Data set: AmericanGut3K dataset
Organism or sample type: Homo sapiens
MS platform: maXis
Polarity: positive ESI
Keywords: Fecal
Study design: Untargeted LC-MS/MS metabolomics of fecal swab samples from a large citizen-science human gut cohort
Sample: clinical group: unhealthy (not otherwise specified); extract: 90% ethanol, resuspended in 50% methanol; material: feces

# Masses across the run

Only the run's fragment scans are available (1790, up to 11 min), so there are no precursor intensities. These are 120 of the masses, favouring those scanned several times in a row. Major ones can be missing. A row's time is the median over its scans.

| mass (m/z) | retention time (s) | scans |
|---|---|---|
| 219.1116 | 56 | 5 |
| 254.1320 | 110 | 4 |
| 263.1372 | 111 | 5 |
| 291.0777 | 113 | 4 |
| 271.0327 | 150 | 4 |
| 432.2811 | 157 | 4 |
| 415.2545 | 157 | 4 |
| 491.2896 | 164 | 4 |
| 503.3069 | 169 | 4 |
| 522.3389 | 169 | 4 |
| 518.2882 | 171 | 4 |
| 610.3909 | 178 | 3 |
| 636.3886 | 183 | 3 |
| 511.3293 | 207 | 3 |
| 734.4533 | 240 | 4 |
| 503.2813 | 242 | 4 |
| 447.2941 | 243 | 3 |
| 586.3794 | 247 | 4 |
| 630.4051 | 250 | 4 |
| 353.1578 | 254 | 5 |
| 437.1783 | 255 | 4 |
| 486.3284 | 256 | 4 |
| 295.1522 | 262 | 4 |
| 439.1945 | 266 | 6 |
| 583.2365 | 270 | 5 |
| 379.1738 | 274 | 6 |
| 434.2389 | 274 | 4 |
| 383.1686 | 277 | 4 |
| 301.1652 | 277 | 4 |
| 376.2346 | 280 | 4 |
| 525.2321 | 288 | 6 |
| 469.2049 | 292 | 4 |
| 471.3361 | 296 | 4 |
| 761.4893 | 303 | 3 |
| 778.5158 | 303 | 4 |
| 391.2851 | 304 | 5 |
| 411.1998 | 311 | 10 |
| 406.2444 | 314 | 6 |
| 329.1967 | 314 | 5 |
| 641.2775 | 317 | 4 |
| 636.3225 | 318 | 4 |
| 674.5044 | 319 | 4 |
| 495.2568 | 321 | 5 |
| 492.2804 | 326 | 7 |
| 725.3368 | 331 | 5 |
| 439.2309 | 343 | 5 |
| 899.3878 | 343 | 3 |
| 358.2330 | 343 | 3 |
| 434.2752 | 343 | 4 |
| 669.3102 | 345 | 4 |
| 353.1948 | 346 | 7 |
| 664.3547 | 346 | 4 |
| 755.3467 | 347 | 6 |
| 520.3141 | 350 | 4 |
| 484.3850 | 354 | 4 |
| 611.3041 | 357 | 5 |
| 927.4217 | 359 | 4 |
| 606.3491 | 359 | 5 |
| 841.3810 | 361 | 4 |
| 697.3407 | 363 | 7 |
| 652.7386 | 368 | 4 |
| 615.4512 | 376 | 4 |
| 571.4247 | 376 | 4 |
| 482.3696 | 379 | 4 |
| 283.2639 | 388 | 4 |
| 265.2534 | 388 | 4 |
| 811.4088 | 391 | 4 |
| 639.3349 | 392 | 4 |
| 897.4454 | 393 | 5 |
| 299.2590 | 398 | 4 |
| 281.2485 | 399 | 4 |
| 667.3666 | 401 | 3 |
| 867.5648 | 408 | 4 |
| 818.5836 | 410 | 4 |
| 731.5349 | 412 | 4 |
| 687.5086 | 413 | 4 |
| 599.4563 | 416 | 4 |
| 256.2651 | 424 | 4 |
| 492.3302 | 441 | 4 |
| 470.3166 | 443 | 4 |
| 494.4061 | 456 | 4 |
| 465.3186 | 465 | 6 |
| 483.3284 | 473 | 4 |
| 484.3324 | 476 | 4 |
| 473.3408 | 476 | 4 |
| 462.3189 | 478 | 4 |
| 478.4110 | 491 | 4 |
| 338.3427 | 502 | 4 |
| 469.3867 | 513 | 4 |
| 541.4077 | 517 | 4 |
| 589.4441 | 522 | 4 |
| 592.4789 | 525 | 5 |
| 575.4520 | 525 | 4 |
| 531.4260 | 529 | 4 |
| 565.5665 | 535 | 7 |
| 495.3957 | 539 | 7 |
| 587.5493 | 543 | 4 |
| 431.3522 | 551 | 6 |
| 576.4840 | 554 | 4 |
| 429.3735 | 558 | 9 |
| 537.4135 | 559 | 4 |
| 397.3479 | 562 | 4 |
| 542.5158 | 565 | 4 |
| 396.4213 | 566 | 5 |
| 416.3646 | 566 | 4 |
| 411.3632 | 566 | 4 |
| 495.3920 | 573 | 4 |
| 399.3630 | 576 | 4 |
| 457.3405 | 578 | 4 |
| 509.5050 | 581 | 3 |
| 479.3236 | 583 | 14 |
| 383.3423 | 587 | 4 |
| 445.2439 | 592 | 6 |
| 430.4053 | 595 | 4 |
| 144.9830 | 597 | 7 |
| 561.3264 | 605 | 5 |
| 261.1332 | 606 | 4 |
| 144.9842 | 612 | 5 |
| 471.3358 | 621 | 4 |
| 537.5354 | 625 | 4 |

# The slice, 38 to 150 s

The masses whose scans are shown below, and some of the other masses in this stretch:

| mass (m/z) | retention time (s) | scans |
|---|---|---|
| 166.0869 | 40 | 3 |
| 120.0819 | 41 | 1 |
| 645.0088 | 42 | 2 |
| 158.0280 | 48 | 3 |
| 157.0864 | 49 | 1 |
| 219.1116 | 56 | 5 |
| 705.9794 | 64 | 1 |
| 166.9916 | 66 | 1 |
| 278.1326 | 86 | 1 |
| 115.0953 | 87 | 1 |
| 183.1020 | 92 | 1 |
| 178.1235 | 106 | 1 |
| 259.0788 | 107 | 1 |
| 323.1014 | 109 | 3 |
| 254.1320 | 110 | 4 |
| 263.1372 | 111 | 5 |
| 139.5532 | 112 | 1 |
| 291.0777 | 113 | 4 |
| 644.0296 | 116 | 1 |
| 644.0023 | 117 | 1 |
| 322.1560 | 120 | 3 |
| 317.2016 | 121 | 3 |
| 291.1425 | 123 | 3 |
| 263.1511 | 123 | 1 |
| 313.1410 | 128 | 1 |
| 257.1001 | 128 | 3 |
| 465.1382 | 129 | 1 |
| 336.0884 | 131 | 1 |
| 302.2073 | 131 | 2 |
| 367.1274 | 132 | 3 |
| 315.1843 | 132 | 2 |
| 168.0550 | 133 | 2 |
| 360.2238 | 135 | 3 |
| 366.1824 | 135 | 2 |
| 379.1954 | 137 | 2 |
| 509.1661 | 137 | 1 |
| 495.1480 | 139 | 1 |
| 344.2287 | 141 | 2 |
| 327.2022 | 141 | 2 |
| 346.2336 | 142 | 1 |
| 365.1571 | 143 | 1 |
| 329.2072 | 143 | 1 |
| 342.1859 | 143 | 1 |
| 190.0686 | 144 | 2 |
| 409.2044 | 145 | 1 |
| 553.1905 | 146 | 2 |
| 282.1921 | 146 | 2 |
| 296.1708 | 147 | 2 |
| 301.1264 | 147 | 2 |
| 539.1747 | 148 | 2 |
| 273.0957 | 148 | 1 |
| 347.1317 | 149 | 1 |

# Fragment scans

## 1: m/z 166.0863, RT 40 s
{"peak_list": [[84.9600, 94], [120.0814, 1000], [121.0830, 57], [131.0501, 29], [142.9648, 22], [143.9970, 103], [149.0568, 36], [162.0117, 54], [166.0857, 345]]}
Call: [M+H]+ of C9H11NO2, probably Phenylalanine, NC(Cc1ccccc1)C(=O)O. Confidence 0.82. Likely class: Carboxylic acids and derivatives. This scan alone may not settle the call.
Peaks:
- 166.0857: precursor
- 120.0814: C8H10N+ phenylalanine immonium
Candidates for C9H11NO2 [M+H]+, with the chance of each:
- Phenylalanine, NC(Cc1ccccc1)C(=O)O 0.82
- not listed 0.18

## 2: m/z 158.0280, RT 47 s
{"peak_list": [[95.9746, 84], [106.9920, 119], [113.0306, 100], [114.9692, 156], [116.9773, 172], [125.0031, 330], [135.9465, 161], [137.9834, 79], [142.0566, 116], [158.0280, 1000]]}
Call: Tentative composition C6H8NO2S+. This scan alone may not settle the call.

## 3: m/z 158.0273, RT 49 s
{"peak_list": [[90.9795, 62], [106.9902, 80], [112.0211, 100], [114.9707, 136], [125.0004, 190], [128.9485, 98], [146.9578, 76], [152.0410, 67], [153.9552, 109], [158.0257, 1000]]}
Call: Tentative composition C6H8NO2S+. This scan alone may not settle the call.

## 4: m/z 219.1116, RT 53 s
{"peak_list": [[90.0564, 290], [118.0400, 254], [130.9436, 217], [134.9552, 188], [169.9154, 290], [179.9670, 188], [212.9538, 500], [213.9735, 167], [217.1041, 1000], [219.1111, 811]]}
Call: Tentative composition C12H15N2O2+. This scan alone may not settle the call.

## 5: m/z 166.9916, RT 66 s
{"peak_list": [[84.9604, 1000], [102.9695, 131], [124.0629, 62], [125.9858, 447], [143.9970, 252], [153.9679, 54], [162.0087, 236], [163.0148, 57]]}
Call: Reads as inorganic or metal-containing ion. Confidence 0.80.

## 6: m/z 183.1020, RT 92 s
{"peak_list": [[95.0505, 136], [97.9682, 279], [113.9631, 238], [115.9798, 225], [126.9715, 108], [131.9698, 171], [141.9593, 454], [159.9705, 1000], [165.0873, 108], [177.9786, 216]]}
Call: Reads as inorganic or metal-containing ion. Confidence 0.80.

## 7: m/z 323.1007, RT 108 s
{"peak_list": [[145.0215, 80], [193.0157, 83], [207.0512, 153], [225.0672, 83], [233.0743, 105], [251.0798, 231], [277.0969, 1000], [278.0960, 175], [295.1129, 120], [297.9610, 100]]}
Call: Likely formula C18H14N2O4 ([M+H]+, ion C18H15N2O4+). This scan alone may not settle the call. Confidence 0.76.
Peaks:
- 277.0969: C17H13N2O2+ (loss of CH2O2)
- 251.0798: C15H11N2O2+ (loss of C3H4O2)
- 207.0512: C10H9NO4+•

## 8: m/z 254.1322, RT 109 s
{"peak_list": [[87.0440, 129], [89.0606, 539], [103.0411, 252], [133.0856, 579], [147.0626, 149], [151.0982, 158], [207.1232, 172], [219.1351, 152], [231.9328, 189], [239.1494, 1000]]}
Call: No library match. No formula scored well.

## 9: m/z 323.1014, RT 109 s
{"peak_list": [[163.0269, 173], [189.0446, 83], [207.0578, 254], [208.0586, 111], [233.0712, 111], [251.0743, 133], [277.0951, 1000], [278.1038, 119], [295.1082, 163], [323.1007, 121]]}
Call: Reads as metal adduct ion. Confidence 0.51.

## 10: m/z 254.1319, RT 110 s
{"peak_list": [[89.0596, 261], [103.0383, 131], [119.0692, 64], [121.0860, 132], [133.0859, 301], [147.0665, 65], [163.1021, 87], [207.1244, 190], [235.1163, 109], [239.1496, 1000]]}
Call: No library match. No formula scored well. Small ions: 119.0692 C5H11O3+.

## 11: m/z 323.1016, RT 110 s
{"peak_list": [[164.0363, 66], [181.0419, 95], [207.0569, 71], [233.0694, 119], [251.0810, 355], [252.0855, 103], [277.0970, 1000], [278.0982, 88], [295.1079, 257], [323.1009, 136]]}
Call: Likely formula C18H14N2O4 ([M+H]+, ion C18H15N2O4+). This scan alone may not settle the call. Confidence 0.77.
Peaks:
- 323.1009: precursor
- 295.1079: C17H15N2O3+ (loss of CO)
- 277.0970: C17H13N2O2+ (loss of CH2O2)
- 251.0810: C15H11N2O2+ (loss of C3H4O2)
- 233.0694: C15H9N2O+ (loss of C3H6O3)

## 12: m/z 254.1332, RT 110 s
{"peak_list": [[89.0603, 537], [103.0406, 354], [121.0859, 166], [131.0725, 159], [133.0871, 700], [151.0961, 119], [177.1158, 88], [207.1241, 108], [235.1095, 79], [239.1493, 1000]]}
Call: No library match. No formula scored well. Small ions: 121.0859 C5H13O3+.

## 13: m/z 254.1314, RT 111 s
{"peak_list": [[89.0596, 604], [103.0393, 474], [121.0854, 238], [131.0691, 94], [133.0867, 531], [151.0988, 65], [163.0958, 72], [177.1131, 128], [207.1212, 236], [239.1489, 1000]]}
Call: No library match. No formula scored well.

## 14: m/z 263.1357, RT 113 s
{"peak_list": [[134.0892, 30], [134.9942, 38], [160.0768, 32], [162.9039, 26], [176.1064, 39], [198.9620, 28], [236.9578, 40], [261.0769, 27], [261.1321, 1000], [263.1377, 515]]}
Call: Tentative composition C12H20N2NaO3+. This ion alone may not settle the call.

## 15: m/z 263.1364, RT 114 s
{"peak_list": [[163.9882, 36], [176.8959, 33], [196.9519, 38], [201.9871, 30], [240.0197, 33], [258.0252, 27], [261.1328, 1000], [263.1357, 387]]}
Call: Tentative composition C12H20N2NaO3+. This ion alone may not settle the call.

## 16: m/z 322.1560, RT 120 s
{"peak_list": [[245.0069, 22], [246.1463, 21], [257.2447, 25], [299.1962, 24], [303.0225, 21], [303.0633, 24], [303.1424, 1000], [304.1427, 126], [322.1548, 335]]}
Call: Tentative composition C19H20N3O2+. This scan alone may not settle the call.

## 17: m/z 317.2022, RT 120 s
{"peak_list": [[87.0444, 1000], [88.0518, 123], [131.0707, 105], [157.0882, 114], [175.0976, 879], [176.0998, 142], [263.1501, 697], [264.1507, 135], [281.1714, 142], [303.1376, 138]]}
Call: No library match. No formula scored well. Small ions: 87.0444 C4H7O2+.

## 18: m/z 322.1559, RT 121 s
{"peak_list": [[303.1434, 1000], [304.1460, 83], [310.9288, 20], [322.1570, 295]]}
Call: Tentative composition C19H20N3O2+. This scan alone may not settle the call.

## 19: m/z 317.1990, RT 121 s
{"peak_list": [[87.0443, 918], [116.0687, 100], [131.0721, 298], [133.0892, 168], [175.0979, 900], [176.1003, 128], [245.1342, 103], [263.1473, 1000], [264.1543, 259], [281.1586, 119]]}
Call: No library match. No formula scored well. Small ions: 87.0443 C4H7O2+.

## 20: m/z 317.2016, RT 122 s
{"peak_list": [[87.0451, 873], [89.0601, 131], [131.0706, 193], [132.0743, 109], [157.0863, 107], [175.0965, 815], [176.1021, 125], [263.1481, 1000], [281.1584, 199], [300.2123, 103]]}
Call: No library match. No formula scored well. Small ions: 89.0601 C4H9O2+.

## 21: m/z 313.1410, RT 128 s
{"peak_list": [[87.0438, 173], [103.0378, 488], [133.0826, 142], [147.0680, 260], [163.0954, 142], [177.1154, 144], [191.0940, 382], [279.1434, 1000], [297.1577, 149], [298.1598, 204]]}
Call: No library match. No formula scored well. Small ions: 103.0378 C4H7O3+, 87.0438 C4H7O2+.

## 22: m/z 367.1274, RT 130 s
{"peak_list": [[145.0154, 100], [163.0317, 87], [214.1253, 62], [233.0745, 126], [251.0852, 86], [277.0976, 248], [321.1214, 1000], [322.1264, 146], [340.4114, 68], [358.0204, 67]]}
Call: Tentative composition C20H19N2O5+. This scan alone may not settle the call. Confidence 0.81.
Peaks:
- 321.1214: C19H17N2O3+ (loss of CH2O2)
- 277.0976: C17H13N2O2+ (loss of C3H6O3)

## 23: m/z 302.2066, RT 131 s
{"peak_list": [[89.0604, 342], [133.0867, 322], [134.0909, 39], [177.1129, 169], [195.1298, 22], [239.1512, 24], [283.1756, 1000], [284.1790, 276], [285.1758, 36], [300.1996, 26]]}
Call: Probably not a sample metabolite as such: magnesium adduct ion, MgC16H31O2Na+. Confidence 0.53.

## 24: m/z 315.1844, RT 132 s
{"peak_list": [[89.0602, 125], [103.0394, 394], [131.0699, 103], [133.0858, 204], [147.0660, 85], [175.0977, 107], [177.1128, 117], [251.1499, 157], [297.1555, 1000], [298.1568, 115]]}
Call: Probably not a sample metabolite as such: magnesium adduct ion, MgC15H31O3S+. Confidence 0.50.

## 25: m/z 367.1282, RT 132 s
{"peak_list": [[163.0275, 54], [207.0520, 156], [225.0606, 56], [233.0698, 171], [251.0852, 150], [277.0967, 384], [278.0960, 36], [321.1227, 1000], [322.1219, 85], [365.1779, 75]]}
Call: Tentative composition C20H19N2O5+. This scan alone may not settle the call. Confidence 0.81.
Peaks:
- 321.1227: C19H17N2O3+ (loss of CH2O2)
- 277.0967: C17H13N2O2+ (loss of C3H6O3)
- 233.0698: C15H9N2O+
- 207.0520: C10H9NO4+•

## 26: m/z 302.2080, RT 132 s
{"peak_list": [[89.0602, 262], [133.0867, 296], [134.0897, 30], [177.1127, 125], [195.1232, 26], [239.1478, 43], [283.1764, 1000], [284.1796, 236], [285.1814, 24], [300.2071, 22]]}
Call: Probably not a sample metabolite as such: magnesium adduct ion, MgC16H31O2Na+. Confidence 0.53.

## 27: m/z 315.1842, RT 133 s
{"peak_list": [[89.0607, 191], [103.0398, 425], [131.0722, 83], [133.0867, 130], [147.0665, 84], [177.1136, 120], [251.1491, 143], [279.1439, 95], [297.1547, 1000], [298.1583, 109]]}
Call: Probably not a sample metabolite as such: magnesium adduct ion, MgC15H31O3S+. Confidence 0.50.

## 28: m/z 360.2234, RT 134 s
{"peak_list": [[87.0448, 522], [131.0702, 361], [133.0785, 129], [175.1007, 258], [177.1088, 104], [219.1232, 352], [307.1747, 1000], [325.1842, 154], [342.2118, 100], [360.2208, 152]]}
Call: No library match. No formula scored well. Mass differences fit H2O to 342.2118, H2O + NH3 to 325.1842. Small ions: 87.0448 C4H7O2+.

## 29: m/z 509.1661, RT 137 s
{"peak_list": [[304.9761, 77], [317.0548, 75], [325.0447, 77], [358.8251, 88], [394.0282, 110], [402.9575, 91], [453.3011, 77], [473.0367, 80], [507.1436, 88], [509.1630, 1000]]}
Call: Tentative composition C22H30NaO12+. This scan alone may not settle the call.

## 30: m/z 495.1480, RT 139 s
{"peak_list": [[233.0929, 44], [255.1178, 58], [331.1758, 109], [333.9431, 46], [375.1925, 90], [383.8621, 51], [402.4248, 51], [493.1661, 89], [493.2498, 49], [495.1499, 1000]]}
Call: Tentative composition C19H28KN4O9+. This ion alone may not settle the call.

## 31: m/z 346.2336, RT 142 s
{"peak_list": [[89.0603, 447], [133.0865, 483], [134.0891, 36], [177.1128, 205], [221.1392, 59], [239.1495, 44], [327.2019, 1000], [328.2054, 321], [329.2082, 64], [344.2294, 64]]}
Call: Tentative composition C14H34NO8+. The selected precursor is its M+2 isotope peak. Confidence 0.52.

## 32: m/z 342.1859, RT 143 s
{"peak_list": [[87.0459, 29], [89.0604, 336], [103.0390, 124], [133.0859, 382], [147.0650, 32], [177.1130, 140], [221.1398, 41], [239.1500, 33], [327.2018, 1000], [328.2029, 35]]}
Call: Probably not a sample metabolite as such: magnesium adduct ion, MgC18H28N3S+. Confidence 0.64.

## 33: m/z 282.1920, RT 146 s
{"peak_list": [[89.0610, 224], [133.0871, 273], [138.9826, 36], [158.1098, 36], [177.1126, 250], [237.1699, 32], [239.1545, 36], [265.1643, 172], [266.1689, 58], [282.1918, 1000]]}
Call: The ion is C12H28NO6+. This scan alone may not settle the call.

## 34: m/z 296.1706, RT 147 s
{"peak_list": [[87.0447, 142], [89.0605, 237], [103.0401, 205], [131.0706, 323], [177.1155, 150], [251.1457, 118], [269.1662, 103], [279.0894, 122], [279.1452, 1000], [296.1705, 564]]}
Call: Tentative composition C12H26NO7+. The call may need more than this one scan.

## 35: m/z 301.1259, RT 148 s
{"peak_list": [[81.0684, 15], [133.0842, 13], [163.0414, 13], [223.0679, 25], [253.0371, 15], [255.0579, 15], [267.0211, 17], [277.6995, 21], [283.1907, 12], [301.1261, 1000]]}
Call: The ion is C12H22NaO7+. This ion alone may not settle the call.

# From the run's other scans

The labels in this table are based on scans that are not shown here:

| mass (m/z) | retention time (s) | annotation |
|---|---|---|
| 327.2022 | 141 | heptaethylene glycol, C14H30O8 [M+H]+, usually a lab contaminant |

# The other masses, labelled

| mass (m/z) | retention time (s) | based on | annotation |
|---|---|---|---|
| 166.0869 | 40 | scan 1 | likely Phenylalanine, C9H11NO2 [M+H]+ |
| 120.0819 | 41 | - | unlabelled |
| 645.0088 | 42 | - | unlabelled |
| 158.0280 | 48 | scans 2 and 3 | tentatively C6H8NO2S+ |
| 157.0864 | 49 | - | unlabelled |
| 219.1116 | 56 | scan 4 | tentatively C12H15N2O2+ |
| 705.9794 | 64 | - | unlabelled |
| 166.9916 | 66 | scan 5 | probably an inorganic or metal-containing ion |
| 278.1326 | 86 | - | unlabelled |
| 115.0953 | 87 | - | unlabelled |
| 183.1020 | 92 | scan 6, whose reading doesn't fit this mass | unlabelled |
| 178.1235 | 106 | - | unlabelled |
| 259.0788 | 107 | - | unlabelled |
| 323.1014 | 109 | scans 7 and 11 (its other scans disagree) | probably C18H14N2O4 [M+H]+ |
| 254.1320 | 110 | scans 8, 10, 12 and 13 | unlabelled |
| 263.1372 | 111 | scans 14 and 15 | tentatively C12H20N2NaO3+ |
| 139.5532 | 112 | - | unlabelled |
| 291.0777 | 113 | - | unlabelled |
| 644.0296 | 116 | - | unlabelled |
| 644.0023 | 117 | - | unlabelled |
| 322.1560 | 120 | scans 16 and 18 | tentatively C19H20N3O2+ |
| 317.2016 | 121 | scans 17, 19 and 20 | unlabelled |
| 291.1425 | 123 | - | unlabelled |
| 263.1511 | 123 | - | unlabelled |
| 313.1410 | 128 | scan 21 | unlabelled |
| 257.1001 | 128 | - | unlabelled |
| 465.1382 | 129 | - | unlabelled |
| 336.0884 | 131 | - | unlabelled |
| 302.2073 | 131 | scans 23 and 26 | probably a magnesium adduct ion |
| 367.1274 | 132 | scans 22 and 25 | tentatively C20H19N2O5+ |
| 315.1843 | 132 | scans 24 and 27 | probably a magnesium adduct ion |
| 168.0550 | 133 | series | likely an ethoxylated polymer, one of a series 44.026 Da apart in neutral mass |
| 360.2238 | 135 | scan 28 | unlabelled |
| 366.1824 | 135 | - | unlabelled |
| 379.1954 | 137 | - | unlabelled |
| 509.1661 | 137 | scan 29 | tentatively C22H30NaO12+ |
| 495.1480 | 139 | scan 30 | tentatively C19H28KN4O9+ |
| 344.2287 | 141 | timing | probably [M+NH4]+ of the molecule that gives 327.2022 (heptaethylene glycol), usually a lab contaminant |
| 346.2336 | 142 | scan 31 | perhaps an isotope peak of C14H34NO8+ |
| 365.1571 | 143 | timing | probably [M+K]+ of the molecule that gives 327.2022 (heptaethylene glycol), usually a lab contaminant |
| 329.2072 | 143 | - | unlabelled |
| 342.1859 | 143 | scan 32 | probably a magnesium adduct ion, in a PEG-type series, so probably a contaminant |
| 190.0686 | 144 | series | likely an ethoxylated polymer, one of a series 44.026 Da apart in neutral mass |
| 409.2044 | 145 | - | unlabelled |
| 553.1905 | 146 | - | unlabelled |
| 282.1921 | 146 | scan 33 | probably C12H28NO6+ |
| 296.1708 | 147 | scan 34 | tentatively C12H26NO7+ |
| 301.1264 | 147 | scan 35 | probably C12H22NaO7+ |
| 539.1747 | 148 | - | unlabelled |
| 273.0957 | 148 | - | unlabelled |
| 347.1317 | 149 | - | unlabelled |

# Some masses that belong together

- At 141 s, 3 masses probably come from one molecule, heptaethylene glycol (C14H30O8), usually a lab contaminant: 327.2022 [M+H]+, 344.2287 [M+NH4]+ and 365.1571 [M+K]+.